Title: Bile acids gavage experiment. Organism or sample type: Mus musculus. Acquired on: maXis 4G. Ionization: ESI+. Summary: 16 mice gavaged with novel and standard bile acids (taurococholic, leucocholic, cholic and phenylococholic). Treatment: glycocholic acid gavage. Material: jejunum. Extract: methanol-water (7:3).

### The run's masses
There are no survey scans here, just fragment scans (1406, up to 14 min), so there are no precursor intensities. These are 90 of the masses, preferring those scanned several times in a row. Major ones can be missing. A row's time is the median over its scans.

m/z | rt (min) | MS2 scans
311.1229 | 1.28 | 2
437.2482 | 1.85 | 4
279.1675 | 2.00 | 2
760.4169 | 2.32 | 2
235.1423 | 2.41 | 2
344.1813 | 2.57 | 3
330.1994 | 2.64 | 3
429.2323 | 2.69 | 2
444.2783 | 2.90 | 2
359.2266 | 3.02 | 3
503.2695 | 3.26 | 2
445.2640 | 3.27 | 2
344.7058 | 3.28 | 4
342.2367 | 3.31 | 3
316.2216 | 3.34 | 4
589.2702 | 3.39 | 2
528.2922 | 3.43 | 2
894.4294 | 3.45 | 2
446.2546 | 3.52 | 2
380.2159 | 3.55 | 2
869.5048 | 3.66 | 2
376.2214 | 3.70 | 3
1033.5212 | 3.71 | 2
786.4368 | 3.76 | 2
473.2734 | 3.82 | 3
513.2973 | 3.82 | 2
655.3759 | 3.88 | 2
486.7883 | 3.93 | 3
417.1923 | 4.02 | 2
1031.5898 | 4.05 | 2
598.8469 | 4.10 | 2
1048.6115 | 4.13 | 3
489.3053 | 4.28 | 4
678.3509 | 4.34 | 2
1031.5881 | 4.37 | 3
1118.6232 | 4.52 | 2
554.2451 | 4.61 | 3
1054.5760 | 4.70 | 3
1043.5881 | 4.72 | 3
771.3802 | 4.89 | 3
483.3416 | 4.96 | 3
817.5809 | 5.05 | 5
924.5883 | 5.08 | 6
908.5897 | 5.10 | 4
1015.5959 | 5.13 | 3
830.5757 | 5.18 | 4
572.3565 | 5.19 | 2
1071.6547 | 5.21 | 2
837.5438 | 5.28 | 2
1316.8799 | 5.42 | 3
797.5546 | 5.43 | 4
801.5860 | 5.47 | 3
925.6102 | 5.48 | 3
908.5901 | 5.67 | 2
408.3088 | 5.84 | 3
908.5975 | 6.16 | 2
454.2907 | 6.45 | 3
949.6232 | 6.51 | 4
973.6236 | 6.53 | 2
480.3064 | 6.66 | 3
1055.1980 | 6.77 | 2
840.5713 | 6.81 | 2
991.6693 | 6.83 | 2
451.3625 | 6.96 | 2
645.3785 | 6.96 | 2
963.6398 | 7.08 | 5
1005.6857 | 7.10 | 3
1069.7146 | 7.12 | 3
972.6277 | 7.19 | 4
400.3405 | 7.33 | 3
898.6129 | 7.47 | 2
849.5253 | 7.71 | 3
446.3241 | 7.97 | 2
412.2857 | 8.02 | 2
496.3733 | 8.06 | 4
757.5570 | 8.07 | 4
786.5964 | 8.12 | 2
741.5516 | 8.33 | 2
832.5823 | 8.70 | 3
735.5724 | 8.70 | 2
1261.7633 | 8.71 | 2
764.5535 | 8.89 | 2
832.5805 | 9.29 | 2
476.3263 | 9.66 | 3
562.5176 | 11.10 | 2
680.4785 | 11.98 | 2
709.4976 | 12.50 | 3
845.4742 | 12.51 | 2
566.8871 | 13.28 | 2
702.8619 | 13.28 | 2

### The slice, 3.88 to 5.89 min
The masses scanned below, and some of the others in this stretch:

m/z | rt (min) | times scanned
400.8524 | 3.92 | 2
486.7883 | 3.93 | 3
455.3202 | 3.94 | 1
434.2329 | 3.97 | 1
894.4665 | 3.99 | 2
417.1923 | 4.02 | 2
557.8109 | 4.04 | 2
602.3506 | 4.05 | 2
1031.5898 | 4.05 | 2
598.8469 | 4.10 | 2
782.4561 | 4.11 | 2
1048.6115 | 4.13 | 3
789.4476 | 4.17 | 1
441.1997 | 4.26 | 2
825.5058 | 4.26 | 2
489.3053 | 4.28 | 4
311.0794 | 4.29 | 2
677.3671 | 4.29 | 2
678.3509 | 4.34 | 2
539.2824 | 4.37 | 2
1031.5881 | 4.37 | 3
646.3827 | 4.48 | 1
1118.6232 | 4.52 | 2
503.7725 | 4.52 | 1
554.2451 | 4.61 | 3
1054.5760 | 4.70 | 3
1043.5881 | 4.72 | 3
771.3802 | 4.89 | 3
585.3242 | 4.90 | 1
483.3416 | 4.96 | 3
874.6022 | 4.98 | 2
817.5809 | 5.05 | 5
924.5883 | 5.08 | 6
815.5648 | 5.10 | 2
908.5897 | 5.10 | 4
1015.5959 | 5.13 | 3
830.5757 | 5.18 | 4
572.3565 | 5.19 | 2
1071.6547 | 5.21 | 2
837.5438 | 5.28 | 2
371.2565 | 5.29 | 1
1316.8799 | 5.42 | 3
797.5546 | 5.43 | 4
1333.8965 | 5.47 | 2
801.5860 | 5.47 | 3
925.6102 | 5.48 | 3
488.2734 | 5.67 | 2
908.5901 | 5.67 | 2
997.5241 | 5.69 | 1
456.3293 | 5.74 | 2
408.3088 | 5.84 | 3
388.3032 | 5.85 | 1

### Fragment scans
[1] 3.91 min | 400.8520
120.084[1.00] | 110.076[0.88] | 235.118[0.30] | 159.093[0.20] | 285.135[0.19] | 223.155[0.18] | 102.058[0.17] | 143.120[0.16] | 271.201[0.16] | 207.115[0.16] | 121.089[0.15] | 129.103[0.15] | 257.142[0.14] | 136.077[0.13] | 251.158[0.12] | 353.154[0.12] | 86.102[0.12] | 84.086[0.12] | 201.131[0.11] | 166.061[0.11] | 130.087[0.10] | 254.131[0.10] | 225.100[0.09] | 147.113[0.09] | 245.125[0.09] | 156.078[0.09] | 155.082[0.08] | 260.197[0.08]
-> Low-mass fragments fit 147.113 C6H15N2O2+, 130.087 C6H12NO2+. Formula: undetermined. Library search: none.

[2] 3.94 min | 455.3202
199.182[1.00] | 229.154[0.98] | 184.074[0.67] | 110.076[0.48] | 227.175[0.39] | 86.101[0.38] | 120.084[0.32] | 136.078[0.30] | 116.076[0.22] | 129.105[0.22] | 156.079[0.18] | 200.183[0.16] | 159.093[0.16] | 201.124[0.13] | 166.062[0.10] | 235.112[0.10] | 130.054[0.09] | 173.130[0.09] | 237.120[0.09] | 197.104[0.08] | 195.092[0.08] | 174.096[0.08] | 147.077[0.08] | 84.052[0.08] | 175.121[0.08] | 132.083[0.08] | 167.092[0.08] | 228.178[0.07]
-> Formula: undetermined. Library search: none.

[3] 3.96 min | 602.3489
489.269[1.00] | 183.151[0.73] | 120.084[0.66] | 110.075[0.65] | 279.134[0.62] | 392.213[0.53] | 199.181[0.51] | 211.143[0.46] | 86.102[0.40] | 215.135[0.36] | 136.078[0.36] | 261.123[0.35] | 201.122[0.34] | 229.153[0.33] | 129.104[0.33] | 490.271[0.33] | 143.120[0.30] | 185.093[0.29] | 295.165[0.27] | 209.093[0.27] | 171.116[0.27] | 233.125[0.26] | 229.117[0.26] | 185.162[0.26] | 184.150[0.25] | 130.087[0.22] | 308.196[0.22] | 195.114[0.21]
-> Low-mass fragments fit 130.087 C6H12NO2+. Formula: undetermined. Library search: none.

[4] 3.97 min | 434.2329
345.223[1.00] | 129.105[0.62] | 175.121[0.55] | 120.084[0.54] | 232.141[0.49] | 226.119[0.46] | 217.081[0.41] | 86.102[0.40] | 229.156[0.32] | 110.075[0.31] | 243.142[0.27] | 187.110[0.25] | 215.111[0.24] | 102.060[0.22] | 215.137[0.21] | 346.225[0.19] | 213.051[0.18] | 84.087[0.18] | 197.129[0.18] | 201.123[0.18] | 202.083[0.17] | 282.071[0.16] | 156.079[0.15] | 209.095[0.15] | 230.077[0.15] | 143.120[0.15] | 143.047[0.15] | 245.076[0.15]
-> Formula: undetermined. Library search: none.

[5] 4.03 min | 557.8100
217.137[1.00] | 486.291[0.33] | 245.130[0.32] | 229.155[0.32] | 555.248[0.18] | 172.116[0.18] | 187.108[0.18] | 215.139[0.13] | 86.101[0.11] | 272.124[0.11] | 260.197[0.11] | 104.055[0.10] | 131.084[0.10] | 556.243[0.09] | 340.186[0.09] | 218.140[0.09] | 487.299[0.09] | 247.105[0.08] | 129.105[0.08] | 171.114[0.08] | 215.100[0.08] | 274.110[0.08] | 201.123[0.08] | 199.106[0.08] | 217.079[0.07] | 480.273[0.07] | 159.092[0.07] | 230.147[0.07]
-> Low-mass fragments fit 159.092 C10H11N2+. Formula: undetermined. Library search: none.

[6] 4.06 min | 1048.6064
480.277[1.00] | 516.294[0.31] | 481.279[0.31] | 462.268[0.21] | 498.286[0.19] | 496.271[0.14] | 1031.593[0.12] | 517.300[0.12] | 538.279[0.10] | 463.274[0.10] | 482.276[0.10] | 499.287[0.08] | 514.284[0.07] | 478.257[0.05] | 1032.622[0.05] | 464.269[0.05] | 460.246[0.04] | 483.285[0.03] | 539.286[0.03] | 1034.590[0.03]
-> Ion formula probably C52H94N3O14S2+. This ion alone may not settle the call.
Peaks: m/z 1031.593 C52H91N2O14S2+

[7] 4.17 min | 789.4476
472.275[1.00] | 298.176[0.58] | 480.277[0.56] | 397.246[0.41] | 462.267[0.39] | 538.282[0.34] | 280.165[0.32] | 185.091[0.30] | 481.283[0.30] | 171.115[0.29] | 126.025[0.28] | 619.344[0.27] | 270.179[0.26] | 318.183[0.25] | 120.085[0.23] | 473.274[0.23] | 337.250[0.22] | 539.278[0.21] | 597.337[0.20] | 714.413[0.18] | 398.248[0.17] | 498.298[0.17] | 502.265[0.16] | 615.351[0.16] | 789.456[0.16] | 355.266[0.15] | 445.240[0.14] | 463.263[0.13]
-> Ion C38H61N8O10+, likely [M+H]+ of C38H60N8O10; structure open. A better scan would help confirm this.
Peaks: m/z 789.456 C38H61N8O10+ (precursor) | m/z 714.413 C37H56N5O9+ | m/z 498.298 C28H40N3O5+ | m/z 337.250 C19H33N2O3+ | m/z 318.183 C17H24N3O3+ | m/z 298.176 C14H24N3O4+ | m/z 270.179 C8H24N5O5+ | m/z 185.091 C6H11N5O2+•

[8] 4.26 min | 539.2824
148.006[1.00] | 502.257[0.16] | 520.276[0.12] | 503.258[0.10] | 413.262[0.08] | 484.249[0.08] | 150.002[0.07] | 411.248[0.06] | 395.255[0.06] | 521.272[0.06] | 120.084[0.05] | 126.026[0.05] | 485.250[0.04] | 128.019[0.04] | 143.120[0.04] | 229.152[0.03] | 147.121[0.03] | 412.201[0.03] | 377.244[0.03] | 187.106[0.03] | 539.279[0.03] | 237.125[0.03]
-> Ion formula probably C26H45NNaO7S+. What was isolated is the M+1 isotope of that ion.

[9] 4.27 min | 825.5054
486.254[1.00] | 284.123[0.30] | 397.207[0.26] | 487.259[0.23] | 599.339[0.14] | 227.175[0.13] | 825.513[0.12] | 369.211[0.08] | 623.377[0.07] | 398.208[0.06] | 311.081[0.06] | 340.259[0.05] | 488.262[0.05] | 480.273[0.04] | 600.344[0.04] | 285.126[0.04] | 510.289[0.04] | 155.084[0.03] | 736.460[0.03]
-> Ion formula probably C39H69N8O11+.
Peaks: m/z 825.513 C39H69N8O11+ (precursor) | m/z 480.273 C24H38N3O7+ | m/z 340.259 C18H34N3O3+

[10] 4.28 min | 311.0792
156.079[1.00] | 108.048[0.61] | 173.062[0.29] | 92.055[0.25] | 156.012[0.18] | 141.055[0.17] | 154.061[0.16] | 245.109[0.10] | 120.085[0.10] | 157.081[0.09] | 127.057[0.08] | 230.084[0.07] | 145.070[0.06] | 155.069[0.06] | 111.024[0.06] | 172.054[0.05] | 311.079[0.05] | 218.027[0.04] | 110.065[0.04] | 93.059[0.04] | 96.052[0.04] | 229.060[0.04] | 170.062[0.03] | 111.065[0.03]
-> [M+H]+ of C12H14N4O4S, probably Sulfadimethoxine, COc1cc(NS(=O)(=O)c2ccc(N)cc2)nc(OC)n1. Likely class: Benzene and substituted derivatives.
Peaks: m/z 311.079 C12H15N4O4S+ (precursor) | m/z 218.027 C11H8NO2S+ | m/z 172.054 C6H10N3OS+ | m/z 156.012 C6H6NO2S+ from *S(=O)(=O)c1ccc(N)cc1 | m/z 154.061 C6H8N3O2+ from *Nc1cc(OC)nc(OC)n1 | m/z 141.055 C7H9O3+ | m/z 127.057 C7H11S+ | m/z 108.048 C3H10NOS+
Possible structures for C12H14N4O4S [M+H]+ (probability): Sulfadimethoxine, COc1cc(NS(=O)(=O)c2ccc(N)cc2)nc(OC)n1 0.78 | Sulfadoxine, COc1ncnc(NS(=O)(=O)c2ccc(N)cc2)c1OC 0.08 | sulphamoprine, COc1cc(OC)nc(NS(=O)(=O)c2ccc(N)cc2)n1 0.07 | not listed 0.07

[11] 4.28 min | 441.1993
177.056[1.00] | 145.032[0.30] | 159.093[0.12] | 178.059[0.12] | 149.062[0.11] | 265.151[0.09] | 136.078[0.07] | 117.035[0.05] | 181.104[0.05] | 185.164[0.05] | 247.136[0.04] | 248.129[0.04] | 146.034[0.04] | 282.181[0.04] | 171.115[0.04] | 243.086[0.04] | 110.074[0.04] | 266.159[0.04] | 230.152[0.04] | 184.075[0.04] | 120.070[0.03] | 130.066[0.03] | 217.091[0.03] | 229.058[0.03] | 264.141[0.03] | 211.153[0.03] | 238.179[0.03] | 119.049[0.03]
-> [M+H]+ of C24H28N2O6, probably Diferuloyl putrescine, COc1cc(C=CC(=O)NCCCCNC(=O)C=Cc2ccc(O)c(OC)c2)ccc1O. Likely class: Cinnamic acids and derivatives.
Peaks: m/z 248.129 C14H18NO3+ from *CCCCNC(=O)C=Cc1ccc(O)c(OC)c1 | m/z 185.164 C10H21N2O+ | m/z 177.056 C10H9O3+ feruloyl acylium | m/z 159.093 C10H11N2+
Possible structures for C24H28N2O6 [M+H]+ (probability): Diferuloyl putrescine, COc1cc(C=CC(=O)NCCCCNC(=O)C=Cc2ccc(O)c(OC)c2)ccc1O 0.78 | not listed 0.22

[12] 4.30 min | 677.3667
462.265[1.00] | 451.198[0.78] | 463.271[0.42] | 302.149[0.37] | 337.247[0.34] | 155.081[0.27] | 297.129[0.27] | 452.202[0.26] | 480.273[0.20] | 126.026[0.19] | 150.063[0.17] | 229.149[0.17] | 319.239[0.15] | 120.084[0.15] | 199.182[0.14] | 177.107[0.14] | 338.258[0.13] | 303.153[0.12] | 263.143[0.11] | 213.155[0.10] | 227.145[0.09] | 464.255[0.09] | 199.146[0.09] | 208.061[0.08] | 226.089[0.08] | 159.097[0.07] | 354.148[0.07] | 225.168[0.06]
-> Ion C33H53N6O7S+, likely [M+H]+ of C33H52N6O7S; structure open. Likely class: Polypeptides. A better scan would help confirm this.
Peaks: m/z 319.239 C19H31N2O2+ | m/z 229.149 C10H21N4S+ | m/z 199.182 C11H23N2O+ | m/z 177.107 C7H17N2OS+ | m/z 155.081 C7H11N2O2+ | m/z 126.026 C5H6N2S+• | m/z 120.084 C5H14NS+

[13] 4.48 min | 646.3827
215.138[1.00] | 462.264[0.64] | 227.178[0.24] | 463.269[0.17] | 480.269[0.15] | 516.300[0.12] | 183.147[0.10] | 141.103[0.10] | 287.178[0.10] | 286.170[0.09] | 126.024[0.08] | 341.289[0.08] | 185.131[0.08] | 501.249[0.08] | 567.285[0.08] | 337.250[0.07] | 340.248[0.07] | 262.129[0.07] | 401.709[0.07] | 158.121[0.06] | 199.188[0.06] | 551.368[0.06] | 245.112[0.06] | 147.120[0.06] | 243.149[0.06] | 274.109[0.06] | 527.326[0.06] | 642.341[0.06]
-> Ion formula probably C38H52N3O6+.
Peaks: m/z 551.368 C37H47N2O2+ | m/z 516.300 C35H38N3O+ | m/z 480.269 C33H36O3+• | m/z 462.264 C29H36NO4+ | m/z 340.248 C19H34NO4+ | m/z 337.250 C19H33N2O3+ | m/z 287.178 C17H23N2O2+ | m/z 274.109 C15H16NO4+ | m/z 262.129 C11H20NO6+ | m/z 243.149 C15H19N2O+ | m/z 215.138 C10H19N2O3+ | m/z 141.103 C7H13N2O+

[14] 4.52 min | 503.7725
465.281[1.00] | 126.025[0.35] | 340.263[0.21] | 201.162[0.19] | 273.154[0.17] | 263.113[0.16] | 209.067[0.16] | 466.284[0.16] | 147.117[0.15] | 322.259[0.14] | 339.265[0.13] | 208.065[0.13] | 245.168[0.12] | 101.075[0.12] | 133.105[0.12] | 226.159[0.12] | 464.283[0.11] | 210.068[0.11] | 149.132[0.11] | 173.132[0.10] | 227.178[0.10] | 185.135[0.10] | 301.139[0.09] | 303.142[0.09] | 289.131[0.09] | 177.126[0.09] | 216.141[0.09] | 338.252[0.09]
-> Low-mass fragments fit 149.132 C11H17+, 147.117 C11H15+. Formula: undetermined. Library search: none.

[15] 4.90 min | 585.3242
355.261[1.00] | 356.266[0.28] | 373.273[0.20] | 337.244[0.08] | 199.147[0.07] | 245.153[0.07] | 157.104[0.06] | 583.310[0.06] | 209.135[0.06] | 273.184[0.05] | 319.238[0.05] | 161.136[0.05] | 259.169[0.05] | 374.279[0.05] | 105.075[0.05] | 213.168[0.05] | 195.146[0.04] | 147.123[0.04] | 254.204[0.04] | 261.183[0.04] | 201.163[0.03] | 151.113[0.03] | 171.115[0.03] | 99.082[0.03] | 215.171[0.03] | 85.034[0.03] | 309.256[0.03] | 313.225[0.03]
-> Ion formula probably C30H49O11+. A better scan would help confirm this.

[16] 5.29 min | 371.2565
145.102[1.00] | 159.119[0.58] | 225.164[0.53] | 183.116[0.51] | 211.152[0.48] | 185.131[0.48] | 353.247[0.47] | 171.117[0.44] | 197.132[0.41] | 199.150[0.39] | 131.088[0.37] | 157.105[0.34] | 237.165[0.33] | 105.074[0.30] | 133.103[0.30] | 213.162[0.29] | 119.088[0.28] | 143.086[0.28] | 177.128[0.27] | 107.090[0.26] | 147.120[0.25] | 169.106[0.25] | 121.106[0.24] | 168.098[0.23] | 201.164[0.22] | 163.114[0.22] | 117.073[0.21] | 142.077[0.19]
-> Composition C24H35O3+; not identified further.

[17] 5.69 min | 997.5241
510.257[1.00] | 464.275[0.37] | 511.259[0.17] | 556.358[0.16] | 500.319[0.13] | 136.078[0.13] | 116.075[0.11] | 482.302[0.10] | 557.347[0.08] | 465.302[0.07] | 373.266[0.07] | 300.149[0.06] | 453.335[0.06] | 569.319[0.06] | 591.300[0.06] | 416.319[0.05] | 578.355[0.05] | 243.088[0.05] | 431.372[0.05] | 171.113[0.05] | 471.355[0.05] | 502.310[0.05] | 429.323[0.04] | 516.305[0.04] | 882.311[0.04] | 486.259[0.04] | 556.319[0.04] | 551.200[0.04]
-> Ion formula probably C52H74N6NaO12+. This ion alone may not settle the call.
Peaks: m/z 416.319 C26H42NO3+ | m/z 171.113 C8H15N2O2+

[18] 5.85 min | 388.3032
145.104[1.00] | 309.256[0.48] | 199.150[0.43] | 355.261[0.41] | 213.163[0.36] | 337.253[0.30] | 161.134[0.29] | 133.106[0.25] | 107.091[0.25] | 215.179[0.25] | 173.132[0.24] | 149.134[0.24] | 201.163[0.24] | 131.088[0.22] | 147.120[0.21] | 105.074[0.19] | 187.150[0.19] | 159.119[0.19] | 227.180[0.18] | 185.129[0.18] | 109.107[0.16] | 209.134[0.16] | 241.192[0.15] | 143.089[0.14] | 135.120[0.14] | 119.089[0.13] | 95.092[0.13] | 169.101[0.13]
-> Low-mass fragments fit 169.101 C13H13+, 161.134 C12H17+, 149.134 C11H17+. Formula: undetermined. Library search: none.

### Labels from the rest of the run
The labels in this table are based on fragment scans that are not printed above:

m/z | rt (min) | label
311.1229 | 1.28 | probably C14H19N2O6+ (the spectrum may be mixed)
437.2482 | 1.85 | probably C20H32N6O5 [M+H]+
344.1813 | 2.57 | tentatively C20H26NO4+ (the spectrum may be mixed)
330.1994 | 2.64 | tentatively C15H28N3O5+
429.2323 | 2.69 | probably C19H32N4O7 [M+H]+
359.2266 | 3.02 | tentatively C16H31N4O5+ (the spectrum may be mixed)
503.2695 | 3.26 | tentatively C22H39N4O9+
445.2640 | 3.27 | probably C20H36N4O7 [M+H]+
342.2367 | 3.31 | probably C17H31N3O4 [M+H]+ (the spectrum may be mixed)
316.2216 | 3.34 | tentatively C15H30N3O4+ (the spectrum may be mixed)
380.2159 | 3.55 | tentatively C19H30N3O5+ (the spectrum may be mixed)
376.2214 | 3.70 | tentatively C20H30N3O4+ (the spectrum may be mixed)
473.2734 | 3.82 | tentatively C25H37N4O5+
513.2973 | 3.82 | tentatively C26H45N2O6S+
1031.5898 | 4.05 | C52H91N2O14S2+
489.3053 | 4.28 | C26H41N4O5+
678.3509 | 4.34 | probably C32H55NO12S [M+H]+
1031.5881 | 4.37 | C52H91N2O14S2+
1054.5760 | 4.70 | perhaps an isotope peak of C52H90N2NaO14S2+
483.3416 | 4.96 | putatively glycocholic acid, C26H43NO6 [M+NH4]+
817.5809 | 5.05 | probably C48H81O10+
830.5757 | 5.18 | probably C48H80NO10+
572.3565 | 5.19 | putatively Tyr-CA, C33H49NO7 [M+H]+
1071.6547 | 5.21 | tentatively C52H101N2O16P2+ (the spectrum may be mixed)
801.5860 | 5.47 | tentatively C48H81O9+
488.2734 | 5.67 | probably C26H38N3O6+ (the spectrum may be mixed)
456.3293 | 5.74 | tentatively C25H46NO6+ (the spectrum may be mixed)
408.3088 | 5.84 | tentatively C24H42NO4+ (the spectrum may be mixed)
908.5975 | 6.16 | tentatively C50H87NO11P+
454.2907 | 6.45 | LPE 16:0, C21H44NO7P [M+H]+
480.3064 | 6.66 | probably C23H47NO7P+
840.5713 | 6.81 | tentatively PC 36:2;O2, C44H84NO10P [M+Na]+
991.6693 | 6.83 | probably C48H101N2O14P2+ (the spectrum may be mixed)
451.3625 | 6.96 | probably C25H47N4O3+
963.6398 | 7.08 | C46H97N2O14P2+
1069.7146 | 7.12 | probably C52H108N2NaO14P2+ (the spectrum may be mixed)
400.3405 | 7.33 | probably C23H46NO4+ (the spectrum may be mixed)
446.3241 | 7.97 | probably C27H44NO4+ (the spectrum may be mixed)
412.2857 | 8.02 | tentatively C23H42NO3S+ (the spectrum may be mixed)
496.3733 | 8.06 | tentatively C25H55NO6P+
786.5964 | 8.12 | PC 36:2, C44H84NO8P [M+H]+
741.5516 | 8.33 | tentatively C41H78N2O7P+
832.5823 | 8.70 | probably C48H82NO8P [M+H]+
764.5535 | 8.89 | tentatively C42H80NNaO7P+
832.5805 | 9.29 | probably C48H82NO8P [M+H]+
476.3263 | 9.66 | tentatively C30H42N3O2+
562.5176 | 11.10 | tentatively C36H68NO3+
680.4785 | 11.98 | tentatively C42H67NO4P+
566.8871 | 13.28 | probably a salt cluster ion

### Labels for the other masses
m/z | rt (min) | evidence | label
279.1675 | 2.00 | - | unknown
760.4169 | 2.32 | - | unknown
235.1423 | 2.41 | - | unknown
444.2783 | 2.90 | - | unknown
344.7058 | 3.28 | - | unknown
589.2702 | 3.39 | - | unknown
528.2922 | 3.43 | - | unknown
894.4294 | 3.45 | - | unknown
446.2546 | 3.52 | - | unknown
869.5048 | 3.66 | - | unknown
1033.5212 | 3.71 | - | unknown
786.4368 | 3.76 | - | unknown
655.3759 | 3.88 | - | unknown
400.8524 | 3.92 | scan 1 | unknown
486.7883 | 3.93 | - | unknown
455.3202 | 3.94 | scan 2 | unknown
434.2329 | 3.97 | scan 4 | unknown
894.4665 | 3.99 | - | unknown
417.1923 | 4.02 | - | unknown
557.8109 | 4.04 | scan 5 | unknown
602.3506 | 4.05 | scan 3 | unknown
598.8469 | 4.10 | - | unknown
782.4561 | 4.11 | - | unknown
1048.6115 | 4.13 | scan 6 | tentatively C52H94N3O14S2+
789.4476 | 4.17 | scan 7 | probably C38H60N8O10 [M+H]+
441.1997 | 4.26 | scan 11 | likely Diferuloyl putrescine, C24H28N2O6 [M+H]+
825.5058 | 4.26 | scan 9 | tentatively C39H69N8O11+
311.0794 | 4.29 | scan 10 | likely Sulfadimethoxine, C12H14N4O4S [M+H]+, often an added standard
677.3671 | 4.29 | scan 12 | probably C33H52N6O7S [M+H]+
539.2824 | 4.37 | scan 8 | perhaps an isotope peak of C26H45NNaO7S+
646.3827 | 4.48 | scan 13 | tentatively C38H52N3O6+
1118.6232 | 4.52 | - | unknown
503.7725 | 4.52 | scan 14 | unknown
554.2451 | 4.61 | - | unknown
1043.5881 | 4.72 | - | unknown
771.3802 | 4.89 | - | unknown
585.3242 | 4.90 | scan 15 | tentatively C30H49O11+
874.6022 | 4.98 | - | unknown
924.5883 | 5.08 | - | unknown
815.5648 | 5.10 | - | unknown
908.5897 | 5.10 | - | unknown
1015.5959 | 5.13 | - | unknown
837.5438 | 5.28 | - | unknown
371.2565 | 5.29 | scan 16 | probably C24H35O3+
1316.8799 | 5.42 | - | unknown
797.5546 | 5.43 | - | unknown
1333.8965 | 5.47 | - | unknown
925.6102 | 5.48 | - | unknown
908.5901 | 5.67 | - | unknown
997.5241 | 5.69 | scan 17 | tentatively C52H74N6NaO12+
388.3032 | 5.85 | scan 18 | unknown
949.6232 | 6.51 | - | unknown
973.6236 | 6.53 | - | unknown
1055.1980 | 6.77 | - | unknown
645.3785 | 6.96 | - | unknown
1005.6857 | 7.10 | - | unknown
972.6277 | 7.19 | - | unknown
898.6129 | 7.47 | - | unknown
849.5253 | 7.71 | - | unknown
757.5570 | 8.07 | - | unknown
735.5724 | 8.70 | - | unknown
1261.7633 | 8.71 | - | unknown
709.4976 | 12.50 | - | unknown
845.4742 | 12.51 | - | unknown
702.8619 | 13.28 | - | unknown